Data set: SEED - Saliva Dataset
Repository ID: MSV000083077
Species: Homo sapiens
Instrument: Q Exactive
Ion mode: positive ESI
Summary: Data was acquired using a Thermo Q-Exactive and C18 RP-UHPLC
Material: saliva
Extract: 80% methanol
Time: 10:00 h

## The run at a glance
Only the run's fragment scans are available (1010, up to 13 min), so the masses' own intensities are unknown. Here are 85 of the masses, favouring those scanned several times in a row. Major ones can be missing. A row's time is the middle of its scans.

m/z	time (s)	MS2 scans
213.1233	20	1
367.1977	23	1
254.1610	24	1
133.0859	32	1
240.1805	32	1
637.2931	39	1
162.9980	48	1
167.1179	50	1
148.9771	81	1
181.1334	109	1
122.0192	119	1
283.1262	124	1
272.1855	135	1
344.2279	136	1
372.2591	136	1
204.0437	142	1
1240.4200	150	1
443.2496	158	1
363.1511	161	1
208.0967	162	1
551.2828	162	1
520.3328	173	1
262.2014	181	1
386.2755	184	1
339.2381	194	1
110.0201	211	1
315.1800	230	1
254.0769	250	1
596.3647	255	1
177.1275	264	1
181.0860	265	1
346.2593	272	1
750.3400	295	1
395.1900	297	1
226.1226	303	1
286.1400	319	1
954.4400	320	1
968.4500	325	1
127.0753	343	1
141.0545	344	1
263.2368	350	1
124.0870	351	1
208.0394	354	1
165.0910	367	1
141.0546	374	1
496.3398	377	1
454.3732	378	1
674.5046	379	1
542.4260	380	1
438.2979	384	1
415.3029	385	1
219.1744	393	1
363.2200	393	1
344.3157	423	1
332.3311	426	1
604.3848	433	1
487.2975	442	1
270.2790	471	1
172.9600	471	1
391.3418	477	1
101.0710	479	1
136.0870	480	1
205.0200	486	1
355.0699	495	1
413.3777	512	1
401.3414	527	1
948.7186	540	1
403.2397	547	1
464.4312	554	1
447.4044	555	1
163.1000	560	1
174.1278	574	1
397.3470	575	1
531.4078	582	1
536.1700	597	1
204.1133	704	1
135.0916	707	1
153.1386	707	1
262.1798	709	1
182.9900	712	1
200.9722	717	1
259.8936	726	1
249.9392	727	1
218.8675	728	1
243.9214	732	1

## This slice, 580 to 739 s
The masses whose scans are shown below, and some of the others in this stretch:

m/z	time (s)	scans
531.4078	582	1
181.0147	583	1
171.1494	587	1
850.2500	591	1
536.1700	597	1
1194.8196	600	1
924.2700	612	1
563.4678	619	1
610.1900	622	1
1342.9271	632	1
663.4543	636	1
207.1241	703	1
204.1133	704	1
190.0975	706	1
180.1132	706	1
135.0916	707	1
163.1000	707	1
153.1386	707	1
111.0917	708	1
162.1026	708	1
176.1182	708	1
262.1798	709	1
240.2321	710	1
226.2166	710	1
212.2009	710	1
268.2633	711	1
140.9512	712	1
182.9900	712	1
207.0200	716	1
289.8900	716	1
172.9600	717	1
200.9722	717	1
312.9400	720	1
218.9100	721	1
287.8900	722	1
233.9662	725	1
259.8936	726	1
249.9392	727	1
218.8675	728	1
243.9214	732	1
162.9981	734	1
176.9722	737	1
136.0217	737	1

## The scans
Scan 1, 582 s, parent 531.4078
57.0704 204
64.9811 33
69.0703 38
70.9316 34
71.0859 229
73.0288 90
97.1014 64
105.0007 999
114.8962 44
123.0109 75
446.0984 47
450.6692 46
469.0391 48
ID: [M+H]+ of C30H58O5S; probably CCCCCCCCCCCCOC(=O)CCSCCC(=O)OCCCCCCC(O)CCCCC or a near isomer. Class: Carboxylic acids and derivatives.
Annotated peaks: 57.0704 C4H9+ | 71.0859 C5H11+ | 73.0288 C3H5O2+ | 97.1014 C7H13+ | 105.0007 C3H5O2S+ | 123.0109 C3H7O3S+

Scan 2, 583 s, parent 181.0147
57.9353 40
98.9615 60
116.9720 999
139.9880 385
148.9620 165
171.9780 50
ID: Likely inorganic or metal-containing ion.

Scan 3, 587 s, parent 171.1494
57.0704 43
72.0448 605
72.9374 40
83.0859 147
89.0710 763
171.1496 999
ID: Likely formula C9H18N2O ([M+H]+, ion C9H19N2O+).
Candidates for C9H18N2O [M+H]+, with the chance of each: 0.23 3-Cyclohexyl-1,1-dimethylurea, CN(C)C(=O)NC1CCCCC1 | 0.77 other
Annotated peaks: 57.0704 C4H9+ (C5H10N2O lost) | 72.0448 C3H6NO+ (C6H13N lost) | 83.0859 C6H11+ (C3H8N2O lost) | 89.0710 C3H9N2O+ (C6H10 lost) | 171.1496 C9H19N2O+ (precursor)

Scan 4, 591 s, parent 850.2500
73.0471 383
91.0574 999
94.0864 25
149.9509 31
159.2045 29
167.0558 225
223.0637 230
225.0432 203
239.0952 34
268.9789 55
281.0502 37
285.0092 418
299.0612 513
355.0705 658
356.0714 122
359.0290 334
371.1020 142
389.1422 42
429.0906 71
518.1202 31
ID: Likely siloxane background ion.

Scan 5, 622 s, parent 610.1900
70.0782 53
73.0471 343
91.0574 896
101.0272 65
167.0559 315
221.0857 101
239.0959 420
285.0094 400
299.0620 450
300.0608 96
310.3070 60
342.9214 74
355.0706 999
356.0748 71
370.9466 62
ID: Likely siloxane background ion.

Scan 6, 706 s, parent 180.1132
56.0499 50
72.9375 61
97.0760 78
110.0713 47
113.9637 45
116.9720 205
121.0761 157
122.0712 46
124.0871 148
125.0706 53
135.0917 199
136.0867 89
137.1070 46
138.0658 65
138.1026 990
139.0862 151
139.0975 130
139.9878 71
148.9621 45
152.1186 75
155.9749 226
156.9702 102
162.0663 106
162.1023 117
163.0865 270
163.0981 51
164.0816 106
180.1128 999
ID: Ion formula probably C9H14N3O+.
Annotated peaks: 56.0499 C3H6N+ (C6H8N2O lost) | 97.0760 C5H9N2+ (C4H5NO lost) | 110.0713 C5H8N3+ (C4H6O lost) | 121.0761 C7H9N2+ (C2H5NO lost) | 122.0712 C6H8N3+ (C3H6O lost) | 124.0871 C6H10N3+ (C3H4O lost) | 125.0706 C6H9N2O+ (C3H5N lost) | 135.0917 C8H11N2+ (CH3NO lost) | 136.0867 C7H10N3+ (C2H4O lost) | 137.1070 C8H13N2+ (HNCO lost) | 138.0658 C6H8N3O+ (C3H6 lost) | 138.1026 C7H12N3+ (C2H2O lost) | 139.0862 C7H11N2O+ (C2H3N lost) | 152.1186 C8H14N3+ (CO lost) | 162.1023 C9H12N3+ (H2O lost) | 163.0865 C9H11N2O+ (NH3 lost) | 164.0816 C8H10N3O+ (CH4 lost) | 180.1128 C9H14N3O+ (precursor)

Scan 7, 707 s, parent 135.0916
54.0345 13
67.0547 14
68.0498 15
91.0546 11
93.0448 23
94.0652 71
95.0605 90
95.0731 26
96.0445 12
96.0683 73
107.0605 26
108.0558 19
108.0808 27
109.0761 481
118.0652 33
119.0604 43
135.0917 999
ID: The ion is C8H11N2+.
Annotated peaks: 93.0448 C5H5N2+ (C3H6 lost) | 94.0652 C6H8N+ (C2H3N lost) | 95.0605 C5H7N2+ (C3H4 lost) | 107.0605 C6H7N2+ (C2H4 lost) | 108.0808 C7H10N+ (HCN lost) | 109.0761 C6H9N2+ (C2H2 lost) | 118.0652 C8H8N+ (NH3 lost) | 119.0604 C7H7N2+ (CH4 lost) | 135.0917 C8H11N2+ (precursor)

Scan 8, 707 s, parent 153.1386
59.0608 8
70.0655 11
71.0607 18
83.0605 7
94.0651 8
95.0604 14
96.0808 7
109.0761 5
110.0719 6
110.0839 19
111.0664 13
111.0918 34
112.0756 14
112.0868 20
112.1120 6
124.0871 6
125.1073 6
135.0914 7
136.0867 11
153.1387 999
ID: The ion is C9H17N2+.
Annotated peaks: 59.0608 C2H7N2+ (C7H10 lost) | 70.0655 C4H8N+ (C5H9N lost) | 71.0607 C3H7N2+ (C6H10 lost) | 83.0605 C4H7N2+ (C5H10 lost) | 94.0651 C6H8N+ (C3H9N lost) | 95.0604 C5H7N2+ (C4H10 lost) | 96.0808 C6H10N+ (C3H7N lost) | 109.0761 C6H9N2+ (C3H8 lost) | 111.0918 C6H11N2+ (C3H6 lost) | 112.1120 C7H14N+ (C2H3N lost) | 125.1073 C7H13N2+ (C2H4 lost) | 153.1387 C9H17N2+ (precursor)

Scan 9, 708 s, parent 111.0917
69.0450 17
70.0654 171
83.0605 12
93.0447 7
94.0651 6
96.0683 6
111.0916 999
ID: The ion is C6H11N2+.
Annotated peaks: 69.0450 C3H5N2+ (C3H6 lost) | 70.0654 C4H8N+ (C2H3N lost) | 83.0605 C4H7N2+ (C2H4 lost) | 111.0916 C6H11N2+ (precursor)

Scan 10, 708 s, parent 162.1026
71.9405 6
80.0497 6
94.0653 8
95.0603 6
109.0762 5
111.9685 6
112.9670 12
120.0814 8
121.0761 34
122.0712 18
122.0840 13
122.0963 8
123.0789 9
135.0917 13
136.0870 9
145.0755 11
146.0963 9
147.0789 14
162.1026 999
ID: The ion is C9H12N3+.
Annotated peaks: 80.0497 C5H6N+ (C4H6N2 lost) | 94.0653 C6H8N+ (C3H4N2 lost) | 95.0603 C5H7N2+ (C4H5N lost) | 109.0762 C6H9N2+ (C3H3N lost) | 120.0814 C8H10N+ (CH2N2 lost) | 121.0761 C7H9N2+ (C2H3N lost) | 122.0712 C6H8N3+ (C3H4 lost) | 122.0840 C7H10N2+• | 122.0963 C8H12N+ (CN2 lost) | 123.0789 C6H9N3+• | 135.0917 C8H11N2+ (HCN lost) | 136.0870 C7H10N3+ (C2H2 lost) | 145.0755 C9H9N2+ (NH3 lost) | 147.0789 C8H9N3+• | 162.1026 C9H12N3+ (precursor)

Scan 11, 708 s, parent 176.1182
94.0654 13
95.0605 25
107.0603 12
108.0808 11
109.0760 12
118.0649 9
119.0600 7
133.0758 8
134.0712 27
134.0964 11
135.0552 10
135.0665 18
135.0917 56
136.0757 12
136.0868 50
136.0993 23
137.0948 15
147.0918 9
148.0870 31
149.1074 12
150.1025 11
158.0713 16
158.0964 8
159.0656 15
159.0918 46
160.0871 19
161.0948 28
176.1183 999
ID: The ion is C10H14N3+.
Annotated peaks: 94.0654 C6H8N+ (C4H6N2 lost) | 95.0605 C5H7N2+ (C5H7N lost) | 107.0603 C6H7N2+ (C4H7N lost) | 108.0808 C7H10N+ (C3H4N2 lost) | 109.0760 C6H9N2+ (C4H5N lost) | 118.0649 C8H8N+ (C2H6N2 lost) | 119.0600 C7H7N2+ (C3H7N lost) | 133.0758 C8H9N2+ (C2H5N lost) | 134.0712 C7H8N3+ (C3H6 lost) | 134.0964 C9H12N+ (CH2N2 lost) | 135.0917 C8H11N2+ (C2H3N lost) | 136.0868 C7H10N3+ (C3H4 lost) | 136.0993 C8H12N2+• | 137.0948 C7H11N3+• | 147.0918 C9H11N2+ (CH3N lost) | 148.0870 C8H10N3+ (C2H4 lost) | 149.1074 C9H13N2+ (HCN lost) | 150.1025 C8H12N3+ (C2H2 lost) | 159.0918 C10H11N2+ (NH3 lost) | 160.0871 C9H10N3+ (CH4 lost) | 161.0948 C9H11N3+• | 176.1183 C10H14N3+ (precursor)

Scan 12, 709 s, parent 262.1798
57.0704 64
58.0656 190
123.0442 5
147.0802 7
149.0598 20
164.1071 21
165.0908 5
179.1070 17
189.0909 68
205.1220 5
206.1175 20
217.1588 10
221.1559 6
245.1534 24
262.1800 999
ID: The ion is C16H24NO2+.
Annotated peaks: 57.0704 C4H9+ | 58.0656 C3H8N+ | 149.0598 C9H9O2+ (C7H15N lost) | 164.1071 C10H14NO+ (C6H10O lost) | 179.1070 C11H15O2+ (C5H9N lost) | 189.0909 C12H13O2+ (C4H11N lost) | 206.1175 C12H16NO2+ (C4H8 lost) | 217.1588 C15H21O+ (CH3NO lost) | 245.1534 C16H21O2+ (NH3 lost) | 262.1800 C16H24NO2+ (precursor)

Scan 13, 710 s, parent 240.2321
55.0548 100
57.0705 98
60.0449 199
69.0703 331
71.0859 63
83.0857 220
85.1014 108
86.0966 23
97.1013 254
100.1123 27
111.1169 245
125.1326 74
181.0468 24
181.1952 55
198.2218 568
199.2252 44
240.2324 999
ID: The ion is C15H30NO+.
Annotated peaks: 55.0548 C4H7+ (C11H23NO lost) | 57.0705 C4H9+ (C11H21NO lost) | 60.0449 C2H6NO+ (C13H24 lost) | 69.0703 C5H9+ (C10H21NO lost) | 71.0859 C5H11+ (C10H19NO lost) | 83.0857 C6H11+ (C9H19NO lost) | 85.1014 C6H13+ (C9H17NO lost) | 86.0966 C5H12N+ (C10H18O lost) | 97.1013 C7H13+ (C8H17NO lost) | 100.1123 C6H14N+ (C9H16O lost) | 111.1169 C8H15+ (C7H15NO lost) | 125.1326 C9H17+ (C6H13NO lost) | 181.1952 C13H25+ (C2H5NO lost) | 198.2218 C13H28N+ (C2H2O lost) | 240.2324 C15H30NO+ (precursor)

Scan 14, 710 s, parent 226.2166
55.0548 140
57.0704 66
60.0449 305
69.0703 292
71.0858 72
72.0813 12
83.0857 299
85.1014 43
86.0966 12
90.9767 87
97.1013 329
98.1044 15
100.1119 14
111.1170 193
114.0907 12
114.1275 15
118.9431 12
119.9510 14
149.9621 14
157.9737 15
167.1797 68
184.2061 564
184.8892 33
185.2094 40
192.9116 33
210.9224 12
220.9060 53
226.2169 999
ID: The ion is C14H28NO+.
Annotated peaks: 55.0548 C4H7+ (C10H21NO lost) | 57.0704 C4H9+ (C10H19NO lost) | 60.0449 C2H6NO+ (C12H22 lost) | 69.0703 C5H9+ (C9H19NO lost) | 71.0858 C5H11+ (C9H17NO lost) | 83.0857 C6H11+ (C8H17NO lost) | 85.1014 C6H13+ (C8H15NO lost) | 97.1013 C7H13+ (C7H15NO lost) | 111.1170 C8H15+ (C6H13NO lost) | 167.1797 C12H23+ (C2H5NO lost) | 184.2061 C12H26N+ (C2H2O lost) | 226.2169 C14H28NO+ (precursor)

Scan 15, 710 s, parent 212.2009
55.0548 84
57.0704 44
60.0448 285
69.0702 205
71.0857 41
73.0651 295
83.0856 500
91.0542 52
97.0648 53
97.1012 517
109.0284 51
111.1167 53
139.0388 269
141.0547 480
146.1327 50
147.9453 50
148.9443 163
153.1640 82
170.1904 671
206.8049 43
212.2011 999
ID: The ion is C13H26NO+.
Annotated peaks: 55.0548 C4H7+ (C9H19NO lost) | 57.0704 C4H9+ (C9H17NO lost) | 60.0448 C2H6NO+ (C11H20 lost) | 69.0702 C5H9+ (C8H17NO lost) | 71.0857 C5H11+ (C8H15NO lost) | 73.0651 C4H9O+ (C9H17N lost) | 83.0856 C6H11+ (C7H15NO lost) | 91.0542 C7H7+ | 97.0648 C6H9O+ (C7H17N lost) | 97.1012 C7H13+ (C6H13NO lost) | 111.1167 C8H15+ (C5H11NO lost) | 153.1640 C11H21+ (C2H5NO lost) | 170.1904 C11H24N+ (C2H2O lost) | 212.2011 C13H26NO+ (precursor)

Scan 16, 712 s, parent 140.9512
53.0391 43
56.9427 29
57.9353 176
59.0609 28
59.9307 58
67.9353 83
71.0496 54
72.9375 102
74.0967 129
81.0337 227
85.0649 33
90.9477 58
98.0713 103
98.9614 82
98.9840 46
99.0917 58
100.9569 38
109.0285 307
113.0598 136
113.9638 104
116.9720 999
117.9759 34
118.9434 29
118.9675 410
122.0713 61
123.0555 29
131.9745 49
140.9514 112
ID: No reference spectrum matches. No formula scored well.

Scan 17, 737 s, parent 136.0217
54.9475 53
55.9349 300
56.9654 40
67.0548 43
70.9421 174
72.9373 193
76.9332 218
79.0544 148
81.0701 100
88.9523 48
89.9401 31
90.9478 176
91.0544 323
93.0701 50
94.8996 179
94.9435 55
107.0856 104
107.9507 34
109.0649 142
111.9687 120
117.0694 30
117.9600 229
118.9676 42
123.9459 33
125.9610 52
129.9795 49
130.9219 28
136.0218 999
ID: Likely inorganic or metal-containing ion.

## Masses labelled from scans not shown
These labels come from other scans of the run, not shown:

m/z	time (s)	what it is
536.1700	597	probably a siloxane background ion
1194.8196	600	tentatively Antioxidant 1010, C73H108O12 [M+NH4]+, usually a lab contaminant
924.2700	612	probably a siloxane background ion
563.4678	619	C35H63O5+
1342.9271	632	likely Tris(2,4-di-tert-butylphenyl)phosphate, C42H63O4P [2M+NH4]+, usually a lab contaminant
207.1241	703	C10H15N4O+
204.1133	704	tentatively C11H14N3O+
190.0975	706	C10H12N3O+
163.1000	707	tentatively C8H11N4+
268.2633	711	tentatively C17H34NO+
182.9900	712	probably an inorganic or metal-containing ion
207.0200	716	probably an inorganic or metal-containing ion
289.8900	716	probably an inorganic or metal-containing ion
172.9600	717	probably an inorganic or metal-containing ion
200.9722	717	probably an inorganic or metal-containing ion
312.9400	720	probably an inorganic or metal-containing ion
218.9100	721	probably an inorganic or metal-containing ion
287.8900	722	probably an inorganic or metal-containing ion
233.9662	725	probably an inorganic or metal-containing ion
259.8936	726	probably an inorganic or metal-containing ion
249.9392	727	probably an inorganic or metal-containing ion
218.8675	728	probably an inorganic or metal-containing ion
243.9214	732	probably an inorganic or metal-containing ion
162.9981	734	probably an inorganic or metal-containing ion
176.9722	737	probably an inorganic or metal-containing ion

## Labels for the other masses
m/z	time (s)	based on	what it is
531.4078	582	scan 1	likely CCCCCCCCCCCCOC(=O)CCSCCC(=O)OCCCCCCC(O)CCCCC or an isomer, C30H58O5S [M+H]+, usually a lab contaminant
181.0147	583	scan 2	probably an inorganic or metal-containing ion
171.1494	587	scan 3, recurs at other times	probably C9H18N2O [M+H]+ (perhaps background, or a peak's tail)
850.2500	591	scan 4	probably a siloxane background ion
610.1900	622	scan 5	probably a siloxane background ion
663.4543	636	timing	probably [M+H]+ of the molecule that gives 1342.9271 (likely Tris(2,4-di-tert-butylphenyl)phosphate), usually a lab contaminant
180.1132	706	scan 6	tentatively C9H14N3O+
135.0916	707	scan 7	C8H11N2+
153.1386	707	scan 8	C9H17N2+
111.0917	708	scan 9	C6H11N2+
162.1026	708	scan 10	C9H12N3+
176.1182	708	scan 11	C10H14N3+
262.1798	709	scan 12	C16H24NO2+
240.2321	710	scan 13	C15H30NO+
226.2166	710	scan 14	C14H28NO+
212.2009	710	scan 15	C13H26NO+
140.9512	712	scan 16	unknown
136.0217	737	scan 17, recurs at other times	probably an inorganic or metal-containing ion (perhaps background, or a peak's tail)

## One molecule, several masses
- At 632 s, 2 masses probably come from one molecule, likely Tris(2,4-di-tert-butylphenyl)phosphate (C42H63O4P), usually a lab contaminant: 1342.9271 [2M+NH4]+ and 663.4543 [M+H]+.